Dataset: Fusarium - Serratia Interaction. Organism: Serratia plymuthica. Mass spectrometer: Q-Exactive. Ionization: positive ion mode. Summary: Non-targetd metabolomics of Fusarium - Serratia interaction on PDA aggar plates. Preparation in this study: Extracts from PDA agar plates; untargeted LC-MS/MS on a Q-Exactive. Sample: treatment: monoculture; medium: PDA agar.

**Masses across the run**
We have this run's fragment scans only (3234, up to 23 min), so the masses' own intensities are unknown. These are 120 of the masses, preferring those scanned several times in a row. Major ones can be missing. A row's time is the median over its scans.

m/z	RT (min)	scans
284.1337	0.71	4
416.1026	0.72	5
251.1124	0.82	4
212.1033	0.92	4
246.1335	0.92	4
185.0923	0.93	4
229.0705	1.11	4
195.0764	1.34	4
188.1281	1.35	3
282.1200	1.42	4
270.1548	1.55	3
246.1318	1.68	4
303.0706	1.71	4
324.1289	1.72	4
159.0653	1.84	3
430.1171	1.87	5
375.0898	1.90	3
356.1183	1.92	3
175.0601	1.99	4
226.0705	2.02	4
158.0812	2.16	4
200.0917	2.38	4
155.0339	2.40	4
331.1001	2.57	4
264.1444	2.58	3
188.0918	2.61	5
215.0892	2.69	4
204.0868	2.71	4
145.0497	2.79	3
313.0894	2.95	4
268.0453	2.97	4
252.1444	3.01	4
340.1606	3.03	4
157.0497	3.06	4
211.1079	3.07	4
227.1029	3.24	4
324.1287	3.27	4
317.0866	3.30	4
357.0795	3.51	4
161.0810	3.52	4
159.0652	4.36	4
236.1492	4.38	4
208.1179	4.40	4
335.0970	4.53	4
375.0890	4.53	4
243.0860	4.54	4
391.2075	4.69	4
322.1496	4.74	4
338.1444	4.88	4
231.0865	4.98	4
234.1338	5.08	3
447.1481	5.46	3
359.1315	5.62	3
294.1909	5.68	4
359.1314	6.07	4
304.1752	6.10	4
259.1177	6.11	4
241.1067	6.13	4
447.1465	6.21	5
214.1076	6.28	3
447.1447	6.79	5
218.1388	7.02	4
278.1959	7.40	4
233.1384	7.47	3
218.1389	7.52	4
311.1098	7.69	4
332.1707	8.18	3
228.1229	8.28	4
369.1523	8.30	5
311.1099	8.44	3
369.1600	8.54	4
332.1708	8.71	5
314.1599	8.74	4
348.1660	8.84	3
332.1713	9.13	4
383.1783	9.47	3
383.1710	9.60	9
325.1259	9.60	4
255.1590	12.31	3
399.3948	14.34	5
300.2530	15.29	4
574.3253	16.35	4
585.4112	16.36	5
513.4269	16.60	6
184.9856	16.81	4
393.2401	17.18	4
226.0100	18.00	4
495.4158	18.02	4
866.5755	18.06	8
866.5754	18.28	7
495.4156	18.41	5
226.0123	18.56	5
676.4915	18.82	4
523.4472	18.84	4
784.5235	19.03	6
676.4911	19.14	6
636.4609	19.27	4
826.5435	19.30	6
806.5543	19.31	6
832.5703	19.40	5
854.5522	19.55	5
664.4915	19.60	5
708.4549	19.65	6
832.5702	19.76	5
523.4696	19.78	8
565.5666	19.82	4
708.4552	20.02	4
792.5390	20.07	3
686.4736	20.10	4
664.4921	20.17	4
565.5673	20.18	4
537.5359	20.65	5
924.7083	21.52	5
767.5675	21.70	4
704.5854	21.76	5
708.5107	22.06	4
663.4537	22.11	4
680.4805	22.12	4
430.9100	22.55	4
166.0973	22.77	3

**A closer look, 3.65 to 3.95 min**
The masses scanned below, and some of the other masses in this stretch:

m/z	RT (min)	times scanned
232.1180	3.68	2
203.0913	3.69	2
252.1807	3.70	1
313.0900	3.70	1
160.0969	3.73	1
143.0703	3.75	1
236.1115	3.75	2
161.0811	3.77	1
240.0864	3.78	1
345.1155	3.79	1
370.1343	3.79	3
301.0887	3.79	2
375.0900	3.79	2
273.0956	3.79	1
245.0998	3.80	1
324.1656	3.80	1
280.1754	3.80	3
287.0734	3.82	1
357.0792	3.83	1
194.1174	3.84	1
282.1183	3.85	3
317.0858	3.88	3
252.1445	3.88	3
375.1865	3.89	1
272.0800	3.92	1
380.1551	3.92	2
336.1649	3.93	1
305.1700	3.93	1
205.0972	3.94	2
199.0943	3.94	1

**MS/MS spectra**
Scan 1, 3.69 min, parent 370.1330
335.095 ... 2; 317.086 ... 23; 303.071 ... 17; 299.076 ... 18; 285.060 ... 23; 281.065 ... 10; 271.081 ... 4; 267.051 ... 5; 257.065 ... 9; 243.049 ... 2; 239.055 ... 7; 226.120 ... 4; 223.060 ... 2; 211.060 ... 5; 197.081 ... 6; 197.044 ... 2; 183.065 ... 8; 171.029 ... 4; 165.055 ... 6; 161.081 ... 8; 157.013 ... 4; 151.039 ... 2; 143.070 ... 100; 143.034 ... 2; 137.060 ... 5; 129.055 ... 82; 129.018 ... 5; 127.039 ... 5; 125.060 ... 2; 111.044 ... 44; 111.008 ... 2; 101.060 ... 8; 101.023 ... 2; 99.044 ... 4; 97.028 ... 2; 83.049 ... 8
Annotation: C13H24NO11+; most likely C13H20O11 as [M+NH4]+. No structure assigned. Estimated probability 0.99.
Peak assignments:
  m/z 317.086 C13H17O9+ (loss of 2 H2O + NH3)
  m/z 303.071 C12H15O9+
  m/z 299.076 C13H15O8+
  m/z 285.060 C12H13O8+
  m/z 281.065 C13H13O7+
  m/z 271.081 C12H15O7+
  m/z 267.051 C12H11O7+
  m/z 257.065 C11H13O7+
  m/z 239.055 C11H11O6+
  m/z 211.060 C10H11O5+
  m/z 197.081 C10H13O4+
  m/z 183.065 C9H11O4+
  m/z 171.029 C7H7O5+
  m/z 165.055 C9H9O3+
  m/z 161.081 C7H13O4+
  m/z 143.070 C7H11O3+
  m/z 137.060 C8H9O2+
  m/z 129.055 C6H9O3+
  m/z 129.018 C5H5O4+
  m/z 127.039 C6H7O3+
  m/z 111.044 C6H7O2+
  m/z 101.060 C5H9O2+
  m/z 99.044 C5H7O2+
  m/z 83.049 C5H7O+

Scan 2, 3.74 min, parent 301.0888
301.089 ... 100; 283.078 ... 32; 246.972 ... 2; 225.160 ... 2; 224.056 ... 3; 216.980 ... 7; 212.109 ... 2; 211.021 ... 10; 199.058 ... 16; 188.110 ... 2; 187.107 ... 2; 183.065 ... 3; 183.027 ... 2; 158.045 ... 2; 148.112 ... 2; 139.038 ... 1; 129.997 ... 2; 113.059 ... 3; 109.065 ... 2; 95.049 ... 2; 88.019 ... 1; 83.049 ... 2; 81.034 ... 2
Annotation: C11H18NaO8+; most likely C11H18O8 as [M+Na]+. No structure assigned. Estimated probability 0.94.
Peak assignments:
  m/z 301.089 precursor
  m/z 283.078 C11H16NaO7+ (loss of H2O)
  m/z 211.021 C7H8NaO6+ (loss of C4H10O2)
  m/z 199.058 C7H12NaO5+ (loss of C4H6O3)
  m/z 183.065 C9H11O4+
  m/z 183.027 C6H8NaO5+ (loss of C5H10O3)
  m/z 139.038 C7H7O3+
  m/z 109.065 C7H9O+ (loss of C4H9NaO7)
  m/z 95.049 C6H7O+
  m/z 83.049 C5H7O+
  m/z 81.034 C5H5O+

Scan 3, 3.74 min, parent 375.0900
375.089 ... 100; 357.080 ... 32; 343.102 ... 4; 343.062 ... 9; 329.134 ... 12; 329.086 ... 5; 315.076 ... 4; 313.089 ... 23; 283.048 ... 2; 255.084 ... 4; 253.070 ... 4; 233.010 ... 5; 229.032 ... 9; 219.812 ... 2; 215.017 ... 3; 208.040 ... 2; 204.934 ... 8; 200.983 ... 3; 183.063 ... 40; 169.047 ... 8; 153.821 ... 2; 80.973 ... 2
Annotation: C13H20NaO11+; most likely C13H20O11 as [M+Na]+. No structure assigned. Estimated probability 0.93.
Peak assignments:
  m/z 375.089 precursor
  m/z 357.080 C13H18NaO10+ (loss of H2O)
  m/z 343.062 C12H16NaO10+ (loss of CH4O)
  m/z 329.086 C12H18NaO9+ (loss of CH2O2)
  m/z 313.089 C12H18NaO8+ (loss of CH2O3)
  m/z 255.084 C10H16NaO6+ (loss of C3H4O5)
  m/z 253.070 C12H13O6+
  m/z 229.032 C7H10NaO7+ (loss of C6H10O4)
  m/z 215.017 C6H8NaO7+ (loss of C7H12O4)
  m/z 183.063 C7H12NaO4+ (loss of C6H8O7)
  m/z 169.047 C6H10NaO4+

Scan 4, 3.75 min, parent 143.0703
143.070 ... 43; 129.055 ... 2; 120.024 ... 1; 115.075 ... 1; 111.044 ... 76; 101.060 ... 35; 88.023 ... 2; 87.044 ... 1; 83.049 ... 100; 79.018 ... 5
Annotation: Composition C7H11O3+; not identified further. Estimated probability 1.00.
Peak assignments:
  m/z 143.070 precursor
  m/z 111.044 C6H7O2+ (loss of CH4O)
  m/z 101.060 C5H9O2+ (loss of C2H2O)
  m/z 83.049 C5H7O+ (loss of C2H4O2)
  m/z 79.018 C5H3O+

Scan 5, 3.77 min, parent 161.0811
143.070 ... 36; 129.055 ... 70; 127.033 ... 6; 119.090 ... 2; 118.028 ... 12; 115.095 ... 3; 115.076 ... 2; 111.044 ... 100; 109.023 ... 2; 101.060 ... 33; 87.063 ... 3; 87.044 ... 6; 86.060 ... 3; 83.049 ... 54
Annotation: C7H13O4+; most likely C7H12O4 as [M+H]+. No structure assigned. Estimated probability 1.00.
Peak assignments:
  m/z 143.070 C7H11O3+ (loss of H2O)
  m/z 129.055 C6H9O3+ (loss of CH4O)
  m/z 111.044 C6H7O2+
  m/z 101.060 C5H9O2+ (loss of C2H4O2)
  m/z 87.044 C4H7O2+ (loss of C3H6O2)
  m/z 83.049 C5H7O+ (loss of C2H6O3)
Structure candidates for C7H12O4 [M+H]+, most likely first:
  Methyl hexanedioate, COC(=O)CCCCC(=O)O 0.20
  pimelic acid, O=C(O)CCCCCC(=O)O 0.05
  none of these 0.75

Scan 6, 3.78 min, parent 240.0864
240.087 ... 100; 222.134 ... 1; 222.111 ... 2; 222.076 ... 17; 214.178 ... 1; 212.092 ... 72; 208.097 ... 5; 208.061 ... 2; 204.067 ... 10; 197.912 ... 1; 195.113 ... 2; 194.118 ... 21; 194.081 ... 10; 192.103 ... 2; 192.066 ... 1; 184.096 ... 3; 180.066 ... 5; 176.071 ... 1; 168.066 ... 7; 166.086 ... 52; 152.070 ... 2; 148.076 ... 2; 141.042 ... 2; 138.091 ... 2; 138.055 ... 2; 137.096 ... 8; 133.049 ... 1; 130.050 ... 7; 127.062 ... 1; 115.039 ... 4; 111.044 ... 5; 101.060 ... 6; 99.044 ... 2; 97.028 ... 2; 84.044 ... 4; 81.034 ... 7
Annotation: Composition C11H14NO5+; not identified further. Estimated probability 1.00.
Peak assignments:
  m/z 240.087 precursor
  m/z 222.076 C11H12NO4+ (loss of H2O)
  m/z 212.092 C10H14NO4+ (loss of CO)
  m/z 194.081 C10H12NO3+ (loss of CH2O2)
  m/z 180.066 C9H10NO3+ (loss of C2H4O2)
  m/z 168.066 C8H10NO3+ (loss of C3H4O2)
  m/z 166.086 C9H12NO2+ (loss of C2H2O3)
  m/z 137.096 C9H13O+ (loss of C2HNO4)
  m/z 130.050 C5H8NO3+ (loss of C6H6O2)
  m/z 115.039 C5H7O3+ (loss of C6H7NO2)
  m/z 111.044 C6H7O2+ (loss of C5H7NO3)
  m/z 101.060 C5H9O2+ (loss of C6H5NO3)
  m/z 84.044 C4H6NO+ (loss of C7H8O4)
  m/z 81.034 C5H5O+ (loss of C6H9NO4)

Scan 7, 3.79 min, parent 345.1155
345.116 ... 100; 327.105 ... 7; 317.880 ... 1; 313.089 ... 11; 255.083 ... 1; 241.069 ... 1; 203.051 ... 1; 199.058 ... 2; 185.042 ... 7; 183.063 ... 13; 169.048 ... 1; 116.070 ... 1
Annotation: C13H22NaO9+; most likely C13H22O9 as [M+Na]+. No structure assigned. Estimated probability 0.94.
Peak assignments:
  m/z 345.116 precursor
  m/z 327.105 C13H20NaO8+ (loss of H2O)
  m/z 313.089 C12H18NaO8+ (loss of CH4O)
  m/z 255.083 C10H16NaO6+ (loss of C3H6O3)
  m/z 241.069 C9H14NaO6+ (loss of C4H8O3)
  m/z 199.058 C7H12NaO5+ (loss of C6H10O4)
  m/z 185.042 C6H10NaO5+ (loss of C7H12O4)
  m/z 183.063 C7H12NaO4+ (loss of C6H10O5)
  m/z 169.048 C6H10NaO4+ (loss of C7H12O5)

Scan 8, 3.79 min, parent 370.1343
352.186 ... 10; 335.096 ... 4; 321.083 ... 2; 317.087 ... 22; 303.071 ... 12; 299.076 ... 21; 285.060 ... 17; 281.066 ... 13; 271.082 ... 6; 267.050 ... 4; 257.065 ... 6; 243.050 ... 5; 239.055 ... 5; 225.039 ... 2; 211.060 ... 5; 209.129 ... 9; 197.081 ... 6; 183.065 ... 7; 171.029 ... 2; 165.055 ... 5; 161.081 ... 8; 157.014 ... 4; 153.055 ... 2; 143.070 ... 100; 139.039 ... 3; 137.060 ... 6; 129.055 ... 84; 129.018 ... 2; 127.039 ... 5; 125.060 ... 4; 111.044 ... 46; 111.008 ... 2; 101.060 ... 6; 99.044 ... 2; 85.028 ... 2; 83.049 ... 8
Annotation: C13H24NO11+; most likely C13H20O11 as [M+NH4]+. No structure assigned. Estimated probability 0.99.
Peak assignments:
  m/z 317.087 C13H17O9+ (loss of 2 H2O + NH3)
  m/z 303.071 C12H15O9+
  m/z 299.076 C13H15O8+
  m/z 285.060 C12H13O8+
  m/z 281.066 C13H13O7+
  m/z 271.082 C12H15O7+
  m/z 257.065 C11H13O7+
  m/z 243.050 C10H11O7+
  m/z 239.055 C11H11O6+
  m/z 211.060 C10H11O5+
  m/z 197.081 C10H13O4+
  m/z 183.065 C9H11O4+
  m/z 165.055 C9H9O3+
  m/z 161.081 C7H13O4+
  m/z 157.014 C6H5O5+
  m/z 143.070 C7H11O3+
  m/z 137.060 C8H9O2+
  m/z 129.055 C6H9O3+
  m/z 127.039 C6H7O3+
  m/z 125.060 C7H9O2+
  m/z 111.044 C6H7O2+
  m/z 101.060 C5H9O2+
  m/z 83.049 C5H7O+

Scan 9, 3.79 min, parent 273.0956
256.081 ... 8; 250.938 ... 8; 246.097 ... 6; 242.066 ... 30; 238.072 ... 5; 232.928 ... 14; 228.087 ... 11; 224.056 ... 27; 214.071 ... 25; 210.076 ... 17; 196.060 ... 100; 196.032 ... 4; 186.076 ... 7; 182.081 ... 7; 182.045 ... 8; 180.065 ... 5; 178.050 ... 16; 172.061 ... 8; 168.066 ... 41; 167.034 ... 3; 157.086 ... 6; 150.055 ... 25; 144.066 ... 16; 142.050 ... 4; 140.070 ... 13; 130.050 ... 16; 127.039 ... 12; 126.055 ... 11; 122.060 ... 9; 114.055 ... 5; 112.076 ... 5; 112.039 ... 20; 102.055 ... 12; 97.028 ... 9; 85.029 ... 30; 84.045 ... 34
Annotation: Ion formula probably C12H17O7+. A better scan would help confirm this. Some main peaks are unassigned, so the spectrum may be mixed.

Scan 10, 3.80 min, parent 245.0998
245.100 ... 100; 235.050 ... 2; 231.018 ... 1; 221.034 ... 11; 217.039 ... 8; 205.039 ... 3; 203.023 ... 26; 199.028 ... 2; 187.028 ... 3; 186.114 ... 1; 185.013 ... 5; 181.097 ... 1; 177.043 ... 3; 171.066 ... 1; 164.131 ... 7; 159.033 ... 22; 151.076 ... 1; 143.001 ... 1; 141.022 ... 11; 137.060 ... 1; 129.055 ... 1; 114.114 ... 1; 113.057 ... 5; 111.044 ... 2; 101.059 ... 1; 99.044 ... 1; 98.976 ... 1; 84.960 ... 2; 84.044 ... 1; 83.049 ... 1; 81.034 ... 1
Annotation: Ion formula probably C9H18NaO6+. This spectrum alone may not be enough to confirm it.

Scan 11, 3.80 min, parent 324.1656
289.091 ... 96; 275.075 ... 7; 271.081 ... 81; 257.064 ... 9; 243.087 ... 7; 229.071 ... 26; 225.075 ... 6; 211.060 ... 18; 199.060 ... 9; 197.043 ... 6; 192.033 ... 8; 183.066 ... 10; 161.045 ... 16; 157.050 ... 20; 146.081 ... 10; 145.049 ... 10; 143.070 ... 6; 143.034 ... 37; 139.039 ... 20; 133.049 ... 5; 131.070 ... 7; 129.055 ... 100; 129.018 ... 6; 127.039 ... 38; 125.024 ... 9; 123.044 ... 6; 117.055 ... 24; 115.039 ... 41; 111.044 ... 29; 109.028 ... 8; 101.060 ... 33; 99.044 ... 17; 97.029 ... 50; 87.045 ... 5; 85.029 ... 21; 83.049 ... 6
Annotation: Small ions: 146.081 C6H12NO3+, 117.055 C5H9O3+, 115.039 C5H7O3+, 99.044 C5H7O2+, 97.029 C5H5O2+, 87.045 C4H7O2+, 85.029 C4H5O2+. No formula scored well. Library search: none.

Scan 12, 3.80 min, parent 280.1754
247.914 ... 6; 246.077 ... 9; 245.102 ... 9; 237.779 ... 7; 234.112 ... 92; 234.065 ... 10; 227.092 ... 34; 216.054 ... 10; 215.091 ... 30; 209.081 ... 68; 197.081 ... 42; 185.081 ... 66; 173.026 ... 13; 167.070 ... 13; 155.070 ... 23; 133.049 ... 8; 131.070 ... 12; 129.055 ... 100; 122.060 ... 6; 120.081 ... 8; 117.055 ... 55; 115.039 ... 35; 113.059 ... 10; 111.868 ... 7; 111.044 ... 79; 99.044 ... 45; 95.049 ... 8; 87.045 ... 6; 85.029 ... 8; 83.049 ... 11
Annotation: Small ions: 117.055 C5H9O3+, 87.045 C4H7O2+. No formula scored well. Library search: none.

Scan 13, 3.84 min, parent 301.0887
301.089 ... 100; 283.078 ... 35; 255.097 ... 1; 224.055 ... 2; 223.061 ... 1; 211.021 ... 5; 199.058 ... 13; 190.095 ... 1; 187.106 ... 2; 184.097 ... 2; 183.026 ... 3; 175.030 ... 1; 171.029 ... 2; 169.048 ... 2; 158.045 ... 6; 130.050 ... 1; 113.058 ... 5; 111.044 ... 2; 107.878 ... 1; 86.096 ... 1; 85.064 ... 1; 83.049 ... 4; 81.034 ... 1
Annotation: C11H18NaO8+; most likely C11H18O8 as [M+Na]+. No structure assigned. Estimated probability 0.95.
Peak assignments:
  m/z 301.089 precursor
  m/z 283.078 C11H16NaO7+ (loss of H2O)
  m/z 211.021 C7H8NaO6+ (loss of C4H10O2)
  m/z 199.058 C7H12NaO5+ (loss of C4H6O3)
  m/z 183.026 C6H8NaO5+ (loss of C5H10O3)
  m/z 171.029 C7H7O5+
  m/z 169.048 C6H10NaO4+ (loss of C5H8O4)
  m/z 113.058 C4H10NaO2+ (loss of C7H8O6)
  m/z 111.044 C6H7O2+ (loss of C5H11NaO6)
  m/z 83.049 C5H7O+

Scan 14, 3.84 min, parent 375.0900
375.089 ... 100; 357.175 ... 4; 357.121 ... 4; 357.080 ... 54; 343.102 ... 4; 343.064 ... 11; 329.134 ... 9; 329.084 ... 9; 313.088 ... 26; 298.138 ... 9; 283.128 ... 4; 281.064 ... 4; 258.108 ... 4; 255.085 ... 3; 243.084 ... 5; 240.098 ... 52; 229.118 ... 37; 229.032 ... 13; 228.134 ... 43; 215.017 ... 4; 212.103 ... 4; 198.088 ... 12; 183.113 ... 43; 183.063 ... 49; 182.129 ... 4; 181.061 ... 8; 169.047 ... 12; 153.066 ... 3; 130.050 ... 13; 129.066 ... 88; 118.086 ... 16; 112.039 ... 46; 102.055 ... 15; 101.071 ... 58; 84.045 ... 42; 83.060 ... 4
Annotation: Composition C13H20NaO11+; not identified further. A better scan would help confirm this.

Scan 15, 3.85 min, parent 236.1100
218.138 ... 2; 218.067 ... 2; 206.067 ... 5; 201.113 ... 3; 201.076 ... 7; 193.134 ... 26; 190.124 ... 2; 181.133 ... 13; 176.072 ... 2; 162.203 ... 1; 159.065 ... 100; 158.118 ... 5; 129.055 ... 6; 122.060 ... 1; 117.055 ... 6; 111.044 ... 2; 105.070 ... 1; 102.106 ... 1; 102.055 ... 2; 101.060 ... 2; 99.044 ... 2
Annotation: No formula scored well. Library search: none.

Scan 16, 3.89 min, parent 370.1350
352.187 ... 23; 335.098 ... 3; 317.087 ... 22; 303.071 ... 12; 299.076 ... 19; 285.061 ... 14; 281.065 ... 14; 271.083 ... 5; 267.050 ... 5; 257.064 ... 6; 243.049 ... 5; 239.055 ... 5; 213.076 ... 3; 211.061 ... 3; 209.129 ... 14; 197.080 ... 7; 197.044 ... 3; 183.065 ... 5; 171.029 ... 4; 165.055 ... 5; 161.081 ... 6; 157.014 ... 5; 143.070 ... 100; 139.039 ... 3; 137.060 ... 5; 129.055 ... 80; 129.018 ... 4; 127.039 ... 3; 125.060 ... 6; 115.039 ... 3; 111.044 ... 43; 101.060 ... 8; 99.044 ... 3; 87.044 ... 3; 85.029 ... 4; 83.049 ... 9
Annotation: C13H24NO11+; most likely C13H20O11 as [M+NH4]+. No structure assigned. Estimated probability 0.99.
Peak assignments:
  m/z 317.087 C13H17O9+ (loss of 2 H2O + NH3)
  m/z 303.071 C12H15O9+
  m/z 299.076 C13H15O8+
  m/z 285.061 C12H13O8+
  m/z 281.065 C13H13O7+
  m/z 267.050 C12H11O7+
  m/z 257.064 C11H13O7+
  m/z 243.049 C10H11O7+
  m/z 239.055 C11H11O6+
  m/z 197.080 C10H13O4+
  m/z 183.065 C9H11O4+
  m/z 171.029 C7H7O5+
  m/z 165.055 C9H9O3+
  m/z 161.081 C7H13O4+
  m/z 157.014 C6H5O5+
  m/z 143.070 C7H11O3+
  m/z 137.060 C8H9O2+
  m/z 129.055 C6H9O3+
  m/z 125.060 C7H9O2+
  m/z 111.044 C6H7O2+
  m/z 101.060 C5H9O2+
  m/z 83.049 C5H7O+

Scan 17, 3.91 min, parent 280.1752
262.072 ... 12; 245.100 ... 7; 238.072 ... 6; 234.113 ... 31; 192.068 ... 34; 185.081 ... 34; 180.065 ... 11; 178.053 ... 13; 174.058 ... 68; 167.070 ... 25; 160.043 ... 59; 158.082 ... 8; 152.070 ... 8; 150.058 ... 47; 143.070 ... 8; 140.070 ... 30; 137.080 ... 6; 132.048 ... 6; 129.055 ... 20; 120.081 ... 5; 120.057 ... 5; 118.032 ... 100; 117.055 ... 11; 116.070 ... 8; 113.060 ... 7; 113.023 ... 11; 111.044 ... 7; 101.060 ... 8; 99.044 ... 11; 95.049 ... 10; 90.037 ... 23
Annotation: Small ions: 117.055 C5H9O3+, 116.070 C5H10NO2+, 101.060 C5H9O2+. No formula scored well. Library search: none.

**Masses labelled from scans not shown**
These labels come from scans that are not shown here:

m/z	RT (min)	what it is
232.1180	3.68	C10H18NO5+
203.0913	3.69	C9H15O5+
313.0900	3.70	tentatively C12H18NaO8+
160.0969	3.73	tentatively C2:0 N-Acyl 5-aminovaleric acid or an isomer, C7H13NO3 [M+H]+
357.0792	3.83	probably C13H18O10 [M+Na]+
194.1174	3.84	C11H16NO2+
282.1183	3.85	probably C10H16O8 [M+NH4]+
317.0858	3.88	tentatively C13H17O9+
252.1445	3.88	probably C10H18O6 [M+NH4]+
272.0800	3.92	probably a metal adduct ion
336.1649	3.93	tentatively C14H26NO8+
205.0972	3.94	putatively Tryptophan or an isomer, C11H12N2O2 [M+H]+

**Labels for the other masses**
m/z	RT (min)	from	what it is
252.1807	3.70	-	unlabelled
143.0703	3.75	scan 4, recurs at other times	C7H11O3+ (perhaps background, or a peak's tail)
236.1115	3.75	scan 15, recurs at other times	unlabelled (perhaps background, or a peak's tail)
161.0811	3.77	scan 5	probably C7H12O4 [M+H]+
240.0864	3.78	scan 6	C11H14NO5+
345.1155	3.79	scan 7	probably C13H22O9 [M+Na]+
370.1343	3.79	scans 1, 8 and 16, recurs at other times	probably C13H20O11 [M+NH4]+ (perhaps background, or a peak's tail)
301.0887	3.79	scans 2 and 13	probably C11H18O8 [M+Na]+
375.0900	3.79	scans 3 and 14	probably C13H20O11 [M+Na]+
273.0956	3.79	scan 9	tentatively C12H17O7+ (the spectrum may be mixed)
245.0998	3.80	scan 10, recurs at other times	tentatively C9H18NaO6+ (perhaps background, or a peak's tail)
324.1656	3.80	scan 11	unlabelled
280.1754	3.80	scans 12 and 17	unlabelled
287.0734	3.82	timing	probably [M+Na]+ of the molecule that gives 282.1183 (C10H16O8)
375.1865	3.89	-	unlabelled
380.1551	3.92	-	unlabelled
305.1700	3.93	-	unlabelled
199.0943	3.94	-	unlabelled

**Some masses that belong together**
- At 3.85 min, 2 masses probably come from one molecule, C10H16O8: 282.1183 [M+NH4]+ and 287.0734 [M+Na]+.